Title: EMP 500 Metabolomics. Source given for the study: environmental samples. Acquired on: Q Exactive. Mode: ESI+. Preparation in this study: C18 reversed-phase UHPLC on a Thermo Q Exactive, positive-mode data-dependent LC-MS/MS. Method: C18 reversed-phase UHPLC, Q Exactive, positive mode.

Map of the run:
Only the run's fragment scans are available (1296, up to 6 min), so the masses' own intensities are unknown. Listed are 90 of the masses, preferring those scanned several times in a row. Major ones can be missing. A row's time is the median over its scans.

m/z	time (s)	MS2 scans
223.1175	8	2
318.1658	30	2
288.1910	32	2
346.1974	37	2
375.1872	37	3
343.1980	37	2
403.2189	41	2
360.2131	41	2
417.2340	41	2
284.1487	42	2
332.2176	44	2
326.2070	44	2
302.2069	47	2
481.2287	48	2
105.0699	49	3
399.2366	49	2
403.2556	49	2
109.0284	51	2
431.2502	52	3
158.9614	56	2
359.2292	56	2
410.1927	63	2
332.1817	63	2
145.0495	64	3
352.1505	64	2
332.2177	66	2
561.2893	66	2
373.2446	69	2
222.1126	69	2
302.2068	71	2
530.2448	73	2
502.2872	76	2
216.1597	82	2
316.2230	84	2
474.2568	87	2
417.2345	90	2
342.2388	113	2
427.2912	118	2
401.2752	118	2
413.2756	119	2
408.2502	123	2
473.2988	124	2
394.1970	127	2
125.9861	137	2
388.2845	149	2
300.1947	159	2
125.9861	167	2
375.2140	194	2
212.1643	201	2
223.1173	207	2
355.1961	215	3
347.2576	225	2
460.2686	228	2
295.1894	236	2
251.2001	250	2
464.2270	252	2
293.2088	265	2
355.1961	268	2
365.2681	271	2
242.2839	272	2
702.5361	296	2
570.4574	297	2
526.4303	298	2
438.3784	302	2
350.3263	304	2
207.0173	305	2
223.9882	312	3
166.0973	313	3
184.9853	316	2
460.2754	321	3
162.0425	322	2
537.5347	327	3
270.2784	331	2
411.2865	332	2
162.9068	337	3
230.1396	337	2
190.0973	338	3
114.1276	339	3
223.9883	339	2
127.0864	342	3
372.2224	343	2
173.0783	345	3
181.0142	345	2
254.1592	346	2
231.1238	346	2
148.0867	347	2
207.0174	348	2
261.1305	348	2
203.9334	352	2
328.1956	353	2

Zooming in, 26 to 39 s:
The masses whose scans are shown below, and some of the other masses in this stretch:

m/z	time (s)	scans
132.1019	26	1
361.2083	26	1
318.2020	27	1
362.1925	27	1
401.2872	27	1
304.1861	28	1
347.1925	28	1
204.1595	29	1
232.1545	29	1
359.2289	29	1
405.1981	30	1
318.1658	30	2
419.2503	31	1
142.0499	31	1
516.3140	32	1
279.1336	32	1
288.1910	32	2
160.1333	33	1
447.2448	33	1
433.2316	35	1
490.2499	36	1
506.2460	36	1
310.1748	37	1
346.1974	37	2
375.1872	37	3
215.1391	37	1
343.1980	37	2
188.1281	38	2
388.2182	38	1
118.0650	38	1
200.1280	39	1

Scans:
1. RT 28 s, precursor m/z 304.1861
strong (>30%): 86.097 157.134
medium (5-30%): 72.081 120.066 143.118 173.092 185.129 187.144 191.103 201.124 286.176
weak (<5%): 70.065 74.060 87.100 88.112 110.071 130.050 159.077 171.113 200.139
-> Likely formula C13H25N3O5 ([M+H]+, ion C13H26N3O5+). Class: Polypeptides.
Ranked candidates for C13H25N3O5 [M+H]+: Ile-Ala-Thr, CCC(C)C(N)C(=O)NC(C)C(=O)NC(C(=O)O)C(C)O (0.24); Leu-Ala-Thr, CC(C)CC(N)C(=O)NC(C)C(=O)NC(C(=O)O)C(C)O (0.06); none of these (0.70)
Peak assignments: 286.176 = C13H24N3O4+ loss of H2O; 201.124 = C9H17N2O3+ loss of C4H9NO2; 191.103 = C7H15N2O4+ loss of C6H11NO; 187.144 = C9H19N2O2+ loss of C4H7NO3; 185.129 = C9H17N2O2+ loss of C4H9NO3; 173.092 = C7H13N2O3+ loss of C6H13NO2; 157.134 = C8H17N2O+ loss of C5H9NO4; 143.118 = C7H15N2O+ loss of C6H11NO4; 130.050 = C5H8NO3+ loss of C8H18N2O2; 120.066 = C4H10NO3+ loss of C9H16N2O2; 88.112 = C5H14N+; 86.097 = C5H12N+; 72.081 = C4H10N+; 70.065 = C4H8N+

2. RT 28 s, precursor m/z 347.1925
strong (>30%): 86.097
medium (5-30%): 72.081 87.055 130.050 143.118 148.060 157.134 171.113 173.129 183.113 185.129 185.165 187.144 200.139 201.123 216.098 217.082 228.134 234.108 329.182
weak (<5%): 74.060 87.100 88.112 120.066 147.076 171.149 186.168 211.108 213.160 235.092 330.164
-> Likely formula C14H26N4O6 ([M+H]+, ion C14H27N4O6+). Class: Polypeptides.
Peak assignments: 329.182 = C14H25N4O5+ loss of H2O; 234.108 = C8H16N3O5+ loss of C6H11NO; 228.134 = C10H18N3O3+ loss of C4H9NO3; 217.082 = C8H13N2O5+ loss of C6H14N2O; 216.098 = C8H14N3O4+ loss of C6H13NO2; 211.108 = C10H15N2O3+ loss of C4H12N2O3; 201.123 = C9H17N2O3+ loss of C5H10N2O3; 200.139 = C9H18N3O2+ loss of C5H9NO4; 187.144 = C9H19N2O2+ loss of C5H8N2O4; 185.165 = C10H21N2O+ loss of C4H6N2O5; 185.129 = C9H17N2O2+ loss of C5H10N2O4; 183.113 = C9H15N2O2+ loss of C5H12N2O4; 173.129 = C8H17N2O2+ loss of C6H10N2O4; 171.149 = C9H19N2O+ loss of C5H8N2O5; 171.113 = C8H15N2O2+ loss of C6H12N2O4; 157.134 = C8H17N2O+ loss of C6H10N2O5; 148.060 = C5H10NO4+ loss of C9H17N3O2; 143.118 = C7H15N2O+; 130.050 = C5H8NO3+; 87.055 = C3H7N2O+; 86.097 = C5H12N+; 72.081 = C4H10N+

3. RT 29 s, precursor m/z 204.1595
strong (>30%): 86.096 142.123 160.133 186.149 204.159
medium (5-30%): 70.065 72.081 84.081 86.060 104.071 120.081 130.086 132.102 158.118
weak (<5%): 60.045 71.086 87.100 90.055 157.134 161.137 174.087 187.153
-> Likely formula C10H21NO3 ([M+H]+, ion C10H22NO3+).
Ranked candidates for C10H21NO3 [M+H]+: CCCCCCNC(C(=O)O)C(C)O (0.13); CCC(C)C(C)NC(C(=O)O)C(C)O (0.04); none of these (0.83)
Peak assignments: 204.159 = C10H22NO3+ (precursor); 186.149 = C10H20NO2+ loss of H2O; 160.133 = C8H18NO2+ loss of C2H4O; 158.118 = C8H16NO2+ loss of C2H6O; 142.123 = C8H16NO+ loss of C2H6O2; 132.102 = C6H14NO2+ loss of C4H8O; 130.086 = C6H12NO2+ loss of C4H10O; 120.081 = C8H10N+; 104.071 = C4H10NO2+ loss of C6H12O; 86.096 = C5H12N+ loss of C5H10O3; 86.060 = C4H8NO+ loss of C6H14O2; 84.081 = C5H10N+ loss of C5H12O3; 72.081 = C4H10N+ loss of C6H12O3; 70.065 = C4H8N+ loss of C6H14O3

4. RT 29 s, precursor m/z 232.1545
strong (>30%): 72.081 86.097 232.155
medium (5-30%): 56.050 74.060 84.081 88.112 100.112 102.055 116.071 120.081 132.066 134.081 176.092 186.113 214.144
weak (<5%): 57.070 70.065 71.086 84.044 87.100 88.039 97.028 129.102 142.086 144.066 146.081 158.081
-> Ion formula C11H22NO4+; adduct and structure open.
Peak assignments: 232.155 = C11H22NO4+ (precursor); 214.144 = C11H20NO3+ loss of H2O; 186.113 = C9H16NO3+ loss of C2H6O; 176.092 = C7H14NO4+ loss of C4H8; 158.081 = C7H12NO3+ loss of C4H10O; 134.081 = C5H12NO3+ loss of C6H10O; 132.066 = C5H10NO3+ loss of C6H12O; 120.081 = C8H10N+; 116.071 = C5H10NO2+ loss of C6H12O2; 102.055 = C4H8NO2+ loss of C7H14O2; 100.112 = C6H14N+ loss of C5H8O4; 88.112 = C5H14N+ loss of C6H8O4; 88.039 = C3H6NO2+ loss of C8H16O2; 86.097 = C5H12N+ loss of C6H10O4; 84.081 = C5H10N+ loss of C6H12O4; 74.060 = C3H8NO+ loss of C8H14O3; 72.081 = C4H10N+ loss of C7H12O4; 70.065 = C4H8N+ loss of C7H14O4; 57.070 = C4H9+ loss of C7H13NO4; 56.050 = C3H6N+ loss of C8H16O4

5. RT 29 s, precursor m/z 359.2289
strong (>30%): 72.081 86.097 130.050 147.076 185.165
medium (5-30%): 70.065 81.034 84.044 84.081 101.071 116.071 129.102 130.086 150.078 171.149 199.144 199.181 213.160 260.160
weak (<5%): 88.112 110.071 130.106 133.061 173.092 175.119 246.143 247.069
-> Likely formula C16H30N4O5 ([M+H]+, ion C16H31N4O5+). Class: Polypeptides.
Ranked candidates for C16H30N4O5 [M+H]+: Val-Leu-Gln, CC(C)CC(NC(=O)C(N)C(C)C)C(=O)NC(CCC(N)=O)C(=O)O (0.21); Val-Ile-Gln, CCC(C)C(NC(=O)C(N)C(C)C)C(=O)NC(CCC(N)=O)C(=O)O (0.12); none of these (0.67)
Peak assignments: 260.160 = C11H22N3O4+ loss of C5H9NO; 213.160 = C11H21N2O2+ loss of C5H10N2O3; 199.181 = C11H23N2O+ loss of C5H8N2O4; 199.144 = C10H19N2O2+ loss of C6H12N2O3; 185.165 = C10H21N2O+ loss of C6H10N2O4; 175.119 = C6H15N4O2+ loss of C10H16O3; 173.092 = C7H13N2O3+ loss of C9H18N2O2; 171.149 = C9H19N2O+ loss of C7H12N2O4; 147.076 = C5H11N2O3+; 130.086 = C6H12NO2+; 130.050 = C5H8NO3+; 129.102 = C6H13N2O+; 116.071 = C5H10NO2+; 101.071 = C4H9N2O+; 86.097 = C5H12N+; 84.081 = C5H10N+; 84.044 = C4H6NO+; 81.034 = C5H5O+; 72.081 = C4H10N+; 70.065 = C4H8N+

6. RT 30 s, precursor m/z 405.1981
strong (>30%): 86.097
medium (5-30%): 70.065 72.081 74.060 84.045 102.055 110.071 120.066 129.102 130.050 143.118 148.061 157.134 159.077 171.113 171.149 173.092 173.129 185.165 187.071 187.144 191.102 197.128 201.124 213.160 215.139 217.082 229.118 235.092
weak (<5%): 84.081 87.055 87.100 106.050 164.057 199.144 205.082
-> Likely formula C16H28N4O8 ([M+H]+, ion C16H29N4O8+).
Peak assignments: 235.092 = C8H15N2O6+ loss of C8H14N2O2; 229.118 = C10H17N2O4+ loss of C6H12N2O4; 217.082 = C8H13N2O5+ loss of C8H16N2O3; 215.139 = C10H19N2O3+ loss of C6H10N2O5; 213.160 = C11H21N2O2+ loss of C5H8N2O6; 205.082 = C7H13N2O5+; 201.124 = C9H17N2O3+; 199.144 = C10H19N2O2+; 197.128 = C10H17N2O2+; 191.102 = C7H15N2O4+; 187.144 = C9H19N2O2+; 187.071 = C7H11N2O4+; 185.165 = C10H21N2O+; 173.129 = C8H17N2O2+; 173.092 = C7H13N2O3+; 171.149 = C9H19N2O+; 171.113 = C8H15N2O2+; 159.077 = C6H11N2O3+; 157.134 = C8H17N2O+; 148.061 = C5H10NO4+; 143.118 = C7H15N2O+; 130.050 = C5H8NO3+; 129.102 = C6H13N2O+; 120.066 = C4H10NO3+; 110.071 = C5H8N3+; 106.050 = C3H8NO3+; 102.055 = C4H8NO2+; 87.055 = C3H7N2O+; 86.097 = C5H12N+; 84.081 = C5H10N+; 84.045 = C4H6NO+; 74.060 = C3H8NO+; 72.081 = C4H10N+; 70.065 = C4H8N+

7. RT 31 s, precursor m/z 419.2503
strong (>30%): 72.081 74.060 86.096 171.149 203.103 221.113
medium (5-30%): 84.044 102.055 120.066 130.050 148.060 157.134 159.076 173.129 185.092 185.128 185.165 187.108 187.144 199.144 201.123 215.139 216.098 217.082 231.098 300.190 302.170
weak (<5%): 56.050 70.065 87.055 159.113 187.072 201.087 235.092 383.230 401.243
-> Likely formula C18H34N4O7 ([M+H]+, ion C18H35N4O7+).
Peak assignments: 302.170 = C13H24N3O5+ loss of C5H11NO2; 231.098 = C9H15N2O5+ loss of C9H20N2O2; 221.113 = C8H17N2O5+ loss of C10H18N2O2; 217.082 = C8H13N2O5+; 216.098 = C8H14N3O4+; 215.139 = C10H19N2O3+; 203.103 = C8H15N2O4+; 201.123 = C9H17N2O3+; 199.144 = C10H19N2O2+; 187.144 = C9H19N2O2+; 187.108 = C8H15N2O3+; 187.072 = C7H11N2O4+; 185.165 = C10H21N2O+; 185.128 = C9H17N2O2+; 185.092 = C8H13N2O3+; 173.129 = C8H17N2O2+; 171.149 = C9H19N2O+; 159.076 = C6H11N2O3+; 157.134 = C8H17N2O+; 148.060 = C5H10NO4+; 130.050 = C5H8NO3+; 120.066 = C4H10NO3+; 102.055 = C4H8NO2+; 87.055 = C3H7N2O+; 86.096 = C5H12N+; 84.044 = C4H6NO+; 74.060 = C3H8NO+; 72.081 = C4H10N+; 70.065 = C4H8N+

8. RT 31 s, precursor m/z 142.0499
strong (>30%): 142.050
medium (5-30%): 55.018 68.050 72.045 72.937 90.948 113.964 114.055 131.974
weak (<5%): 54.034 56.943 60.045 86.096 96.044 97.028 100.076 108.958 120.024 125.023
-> Ion formula probably C6H8NO3+. Another ion of the same compound would help confirm this.

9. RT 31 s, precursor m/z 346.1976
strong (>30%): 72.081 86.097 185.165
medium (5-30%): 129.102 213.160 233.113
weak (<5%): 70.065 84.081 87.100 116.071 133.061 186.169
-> Likely formula C15H27N3O6 ([M+H]+, ion C15H28N3O6+). Class: Polypeptides.
Ranked candidates for C15H27N3O6 [M+H]+: Val-Leu-Asp, CC(C)CC(NC(=O)C(N)C(C)C)C(=O)NC(CC(=O)O)C(=O)O (0.11); Val-Ile-Asp, CCC(C)C(NC(=O)C(N)C(C)C)C(=O)NC(CC(=O)O)C(=O)O (0.05); Leu-Val-Asp, CC(C)CC(N)C(=O)NC(C(=O)NC(CC(=O)O)C(=O)O)C(C)C (0.03); none of these (0.81)
Peak assignments: 233.113 = C9H17N2O5+ loss of C6H11NO; 213.160 = C11H21N2O2+ loss of C4H7NO4; 185.165 = C10H21N2O+ loss of C5H7NO5; 129.102 = C6H13N2O+; 86.097 = C5H12N+; 84.081 = C5H10N+; 72.081 = C4H10N+; 70.065 = C4H8N+

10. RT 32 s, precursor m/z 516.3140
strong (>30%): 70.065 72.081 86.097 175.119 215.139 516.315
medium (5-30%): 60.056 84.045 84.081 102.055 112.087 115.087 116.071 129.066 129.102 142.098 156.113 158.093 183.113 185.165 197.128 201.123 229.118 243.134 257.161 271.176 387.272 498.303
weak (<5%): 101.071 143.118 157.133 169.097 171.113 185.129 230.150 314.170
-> Likely formula C22H41N7O7 ([M+H]+, ion C22H42N7O7+).
Ranked candidates for C22H41N7O7 [M+H]+: CCC(C)C(NC(=O)C(N)CCC(=O)O)C(=O)NC(C(=O)NC(CCCNC(=N)N)C(=O)O)C(C)C (in silico) (0.09); CC(C)CC(NC(=O)C(N)CCC(=O)O)C(=O)NC(C(=O)NC(CCCNC(=N)N)C(=O)O)C(C)C (in silico) (0.03); none of these (0.88)
Peak assignments: 516.315 = C22H42N7O7+ (precursor); 498.303 = C22H40N7O6+ loss of H2O; 387.272 = C17H35N6O4+ loss of C5H7NO3; 314.170 = C14H24N3O5+; 271.176 = C12H23N4O3+; 257.161 = C11H21N4O3+; 230.150 = C10H20N3O3+; 229.118 = C10H17N2O4+; 215.139 = C10H19N2O3+; 201.123 = C9H17N2O3+; 197.128 = C10H17N2O2+; 185.165 = C10H21N2O+; 185.129 = C9H17N2O2+; 183.113 = C9H15N2O2+; 175.119 = C6H15N4O2+; 171.113 = C8H15N2O2+; 169.097 = C8H13N2O2+; 158.093 = C6H12N3O2+; 157.133 = C8H17N2O+; 156.113 = C7H14N3O+; 143.118 = C7H15N2O+; 142.098 = C6H12N3O+; 129.102 = C6H13N2O+; 129.066 = C5H9N2O2+; 116.071 = C5H10NO2+; 115.087 = C5H11N2O+; 112.087 = C5H10N3+; 102.055 = C4H8NO2+; 101.071 = C4H9N2O+; 86.097 = C5H12N+; 84.081 = C5H10N+; 84.045 = C4H6NO+; 72.081 = C4H10N+; 70.065 = C4H8N+

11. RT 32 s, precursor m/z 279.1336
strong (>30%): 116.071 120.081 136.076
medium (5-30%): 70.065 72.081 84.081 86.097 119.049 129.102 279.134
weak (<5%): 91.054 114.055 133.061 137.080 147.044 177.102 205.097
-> [M+H]+, C14H18N2O4, NC(Cc1ccc(O)cc1)C(=O)N1CCCC1C(=O)O, tyrosyl-proline [level 2].
Peak assignments: 279.134 = C14H19N2O4+ (precursor); 147.044 = C9H7O2+ loss of C5H12N2O2; 136.076 = C8H10NO+ tyrosine immonium; 120.081 = C8H10N+ phenylalanine immonium; 119.049 = C8H7O+ loss of C6H12N2O3; 116.071 = C5H10NO2+ loss of C9H9NO2; 114.055 = C5H8NO2+ loss of C9H11NO2; 91.054 = C7H7+ benzyl/tropylium; 86.097 = C5H12N+ loss of C9H7NO4; 84.081 = C5H10N+ loss of C9H9NO4; 72.081 = C4H10N+; 70.065 = C4H8N+ pyrrolinium (proline/pyrrolidine immonium)

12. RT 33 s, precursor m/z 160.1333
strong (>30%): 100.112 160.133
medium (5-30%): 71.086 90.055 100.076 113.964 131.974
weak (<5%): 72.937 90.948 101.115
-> Ion formula C8H18NO2+; adduct and structure open. Class: Carboxylic acids and derivatives.
Peak assignments: 160.133 = C8H18NO2+ (precursor); 100.112 = C6H14N+ loss of C2H4O2; 100.076 = C5H10NO+ loss of C3H8O; 90.055 = C3H8NO2+ loss of C5H10; 71.086 = C5H11+ loss of C3H7NO2

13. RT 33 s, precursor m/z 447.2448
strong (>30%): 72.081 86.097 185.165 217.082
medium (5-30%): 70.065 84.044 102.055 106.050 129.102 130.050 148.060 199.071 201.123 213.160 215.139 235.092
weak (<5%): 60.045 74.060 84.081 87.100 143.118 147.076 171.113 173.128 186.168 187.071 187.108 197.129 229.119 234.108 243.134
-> Likely formula C19H34N4O8 ([M+H]+, ion C19H35N4O8+).
Peak assignments: 235.092 = C8H15N2O6+; 229.119 = C10H17N2O4+; 217.082 = C8H13N2O5+; 215.139 = C10H19N2O3+; 213.160 = C11H21N2O2+; 201.123 = C9H17N2O3+; 199.071 = C8H11N2O4+; 187.071 = C7H11N2O4+; 185.165 = C10H21N2O+; 148.060 = C5H10NO4+; 147.076 = C5H11N2O3+; 130.050 = C5H8NO3+; 129.102 = C6H13N2O+; 106.050 = C3H8NO3+; 102.055 = C4H8NO2+; 86.097 = C5H12N+; 84.081 = C5H10N+; 84.044 = C4H6NO+; 74.060 = C3H8NO+; 72.081 = C4H10N+; 70.065 = C4H8N+; 60.045 = C2H6NO+

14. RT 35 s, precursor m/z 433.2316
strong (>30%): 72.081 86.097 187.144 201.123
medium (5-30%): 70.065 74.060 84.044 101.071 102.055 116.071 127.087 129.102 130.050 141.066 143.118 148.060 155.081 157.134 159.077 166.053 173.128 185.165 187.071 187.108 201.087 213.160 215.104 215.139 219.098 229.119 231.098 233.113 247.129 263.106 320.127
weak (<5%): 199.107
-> Ranked ion formulas (unconfirmed): C23H33N2O6+ 0.11. Low-mass fragments fit 173.128 C8H17N2O2+, 159.077 C6H11N2O3+, 157.134 C8H17N2O+, 155.081 C7H11N2O2+, 148.060 C5H10NO4+, 143.118 C7H15N2O+, 141.066 C6H9N2O2+, 130.050 C5H8NO3+, 129.102 C6H13N2O+, 127.087 C6H11N2O+, 116.071 C5H10NO2+, 102.055 C4H8NO2+, 101.071 C4H9N2O+, 86.097 C5H12N+, 84.044 C4H6NO+, 74.060 C3H8NO+, 72.081 C4H10N+, 70.065 C4H8N+.

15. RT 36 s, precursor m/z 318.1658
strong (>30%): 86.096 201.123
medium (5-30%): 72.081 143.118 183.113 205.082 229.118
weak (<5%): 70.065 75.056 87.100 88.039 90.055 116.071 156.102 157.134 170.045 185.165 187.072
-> Likely formula C13H23N3O6 ([M+H]+, ion C13H24N3O6+). Class: Polypeptides.
Ranked candidates for C13H23N3O6 [M+H]+: Ile-Asp-Ala, CCC(C)C(N)C(=O)NC(CC(=O)O)C(=O)NC(C)C(=O)O (0.43); Leu-Asp-Ala, CC(C)CC(N)C(=O)NC(CC(=O)O)C(=O)NC(C)C(=O)O (0.09); none of these (0.48)
Peak assignments: 229.118 = C10H17N2O4+ loss of C3H7NO2; 205.082 = C7H13N2O5+ loss of C6H11NO; 201.123 = C9H17N2O3+ loss of C4H7NO3; 187.072 = C7H11N2O4+ loss of C6H13NO2; 183.113 = C9H15N2O2+ loss of C4H9NO4; 143.118 = C7H15N2O+ loss of C6H9NO5; 116.071 = C5H10NO2+; 86.096 = C5H12N+; 72.081 = C4H10N+; 70.065 = C4H8N+

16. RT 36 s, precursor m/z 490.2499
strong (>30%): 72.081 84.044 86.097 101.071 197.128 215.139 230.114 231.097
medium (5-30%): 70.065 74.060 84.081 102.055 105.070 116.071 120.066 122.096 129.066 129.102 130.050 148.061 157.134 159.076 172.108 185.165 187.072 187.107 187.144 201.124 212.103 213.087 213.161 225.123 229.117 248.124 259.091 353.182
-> Likely formula C20H35N5O9 ([M+H]+, ion C20H36N5O9+).
Peak assignments: 353.182 = C16H25N4O5+ loss of C4H11NO4; 248.124 = C9H18N3O5+; 231.097 = C9H15N2O5+; 230.114 = C9H16N3O4+; 225.123 = C11H17N2O3+; 215.139 = C10H19N2O3+; 213.161 = C11H21N2O2+; 213.087 = C9H13N2O4+; 212.103 = C9H14N3O3+; 201.124 = C9H17N2O3+; 197.128 = C10H17N2O2+; 187.144 = C9H19N2O2+; 187.107 = C8H15N2O3+; 187.072 = C7H11N2O4+; 185.165 = C10H21N2O+; 172.108 = C7H14N3O2+; 159.076 = C6H11N2O3+; 157.134 = C8H17N2O+; 130.050 = C5H8NO3+; 129.102 = C6H13N2O+; 129.066 = C5H9N2O2+; 122.096 = C8H12N+; 120.066 = C4H10NO3+; 116.071 = C5H10NO2+; 105.070 = C8H9+; 102.055 = C4H8NO2+; 101.071 = C4H9N2O+; 86.097 = C5H12N+; 84.081 = C5H10N+; 84.044 = C4H6NO+; 74.060 = C3H8NO+; 72.081 = C4H10N+; 70.065 = C4H8N+

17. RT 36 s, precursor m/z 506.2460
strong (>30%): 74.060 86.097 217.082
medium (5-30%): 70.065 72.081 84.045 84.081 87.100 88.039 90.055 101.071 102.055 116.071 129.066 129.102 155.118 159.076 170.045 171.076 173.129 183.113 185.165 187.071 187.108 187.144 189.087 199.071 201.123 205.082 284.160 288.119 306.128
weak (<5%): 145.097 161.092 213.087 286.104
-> Low-mass fragments fit 173.129 C8H17N2O2+, 171.076 C7H11N2O3+, 159.076 C6H11N2O3+, 155.118 C8H15N2O+, 129.102 C6H13N2O+, 129.066 C5H9N2O2+, 116.071 C5H10NO2+, 102.055 C4H8NO2+, 101.071 C4H9N2O+, 90.055 C3H8NO2+, 88.039 C3H6NO2+, 86.097 C5H12N+, 84.081 C5H10N+, 84.045 C4H6NO+, 74.060 C3H8NO+, 72.081 C4H10N+, 70.065 C4H8N+.

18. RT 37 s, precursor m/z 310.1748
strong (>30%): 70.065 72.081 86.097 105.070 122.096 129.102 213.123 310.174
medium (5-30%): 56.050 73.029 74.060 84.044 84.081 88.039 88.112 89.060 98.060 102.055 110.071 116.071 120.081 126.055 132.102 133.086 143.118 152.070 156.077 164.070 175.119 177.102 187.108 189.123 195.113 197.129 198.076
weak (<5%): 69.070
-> Likely formula C13H25N3O4 ([M+Na]+, ion C13H25N3NaO4+). Another ion of the same compound would help confirm this.
Peak assignments: 310.174 = C13H25N3NaO4+ (precursor); 213.123 = C10H17N2O3+ loss of C3H8NNaO; 198.076 = C9H12NO4+; 197.129 = C10H17N2O2+ loss of C3H8NNaO2; 195.113 = C10H15N2O2+; 189.123 = C8H17N2O3+ loss of C5H8NNaO; 187.108 = C8H15N2O3+ loss of C5H10NNaO; 177.102 = C10H13N2O+; 164.070 = C9H10NO2+; 156.077 = C6H10N3O2+ loss of C7H15NaO2; 152.070 = C8H10NO2+; 143.118 = C7H15N2O+ loss of C6H10NNaO3; 133.086 = C6H13O3+ loss of C7H12N3NaO; 132.102 = C6H14NO2+ loss of C7H11N2NaO2; 129.102 = C6H13N2O+ loss of C7H12NNaO3; 126.055 = C6H8NO2+ loss of C7H17N2NaO2; 122.096 = C8H12N+ loss of C5H13N2NaO4; 120.081 = C8H10N+; 116.071 = C5H10NO2+ loss of C8H15N2NaO2; 110.071 = C5H8N3+; 105.070 = C8H9+; 102.055 = C4H8NO2+; 98.060 = C5H8NO+; 89.060 = C4H9O2+; 88.112 = C5H14N+; 88.039 = C3H6NO2+; 86.097 = C5H12N+; 84.081 = C5H10N+; 84.044 = C4H6NO+; 74.060 = C3H8NO+; 73.029 = C3H5O2+; 72.081 = C4H10N+; 70.065 = C4H8N+; 69.070 = C5H9+; 56.050 = C3H6N+

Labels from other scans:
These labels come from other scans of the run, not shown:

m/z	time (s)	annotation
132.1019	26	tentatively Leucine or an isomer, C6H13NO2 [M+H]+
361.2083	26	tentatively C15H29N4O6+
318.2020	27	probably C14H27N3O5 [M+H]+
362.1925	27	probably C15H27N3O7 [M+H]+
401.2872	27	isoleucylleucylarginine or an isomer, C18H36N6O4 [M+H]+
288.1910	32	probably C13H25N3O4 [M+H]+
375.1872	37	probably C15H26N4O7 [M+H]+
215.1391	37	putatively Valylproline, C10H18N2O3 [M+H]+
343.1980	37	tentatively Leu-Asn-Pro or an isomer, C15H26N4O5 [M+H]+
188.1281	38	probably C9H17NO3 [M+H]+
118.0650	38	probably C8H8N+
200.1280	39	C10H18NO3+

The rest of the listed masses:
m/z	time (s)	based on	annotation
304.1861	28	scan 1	probably C13H25N3O5 [M+H]+
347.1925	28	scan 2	probably C14H26N4O6 [M+H]+
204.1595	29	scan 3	probably C10H21NO3 [M+H]+
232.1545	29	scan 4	C11H22NO4+
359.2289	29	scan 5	probably C16H30N4O5 [M+H]+
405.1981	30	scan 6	probably C16H28N4O8 [M+H]+
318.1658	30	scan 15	probably C13H23N3O6 [M+H]+
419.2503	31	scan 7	probably C18H34N4O7 [M+H]+
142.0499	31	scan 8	tentatively C6H8NO3+
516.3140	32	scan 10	probably C22H41N7O7 [M+H]+
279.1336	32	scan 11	putatively tyrosyl-proline, C14H18N2O4 [M+H]+
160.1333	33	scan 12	C8H18NO2+
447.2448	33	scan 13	probably C19H34N4O8 [M+H]+
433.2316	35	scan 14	unassigned
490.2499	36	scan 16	probably C20H35N5O9 [M+H]+
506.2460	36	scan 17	unassigned
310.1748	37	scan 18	probably C13H25N3O4 [M+Na]+
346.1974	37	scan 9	probably C15H27N3O6 [M+H]+
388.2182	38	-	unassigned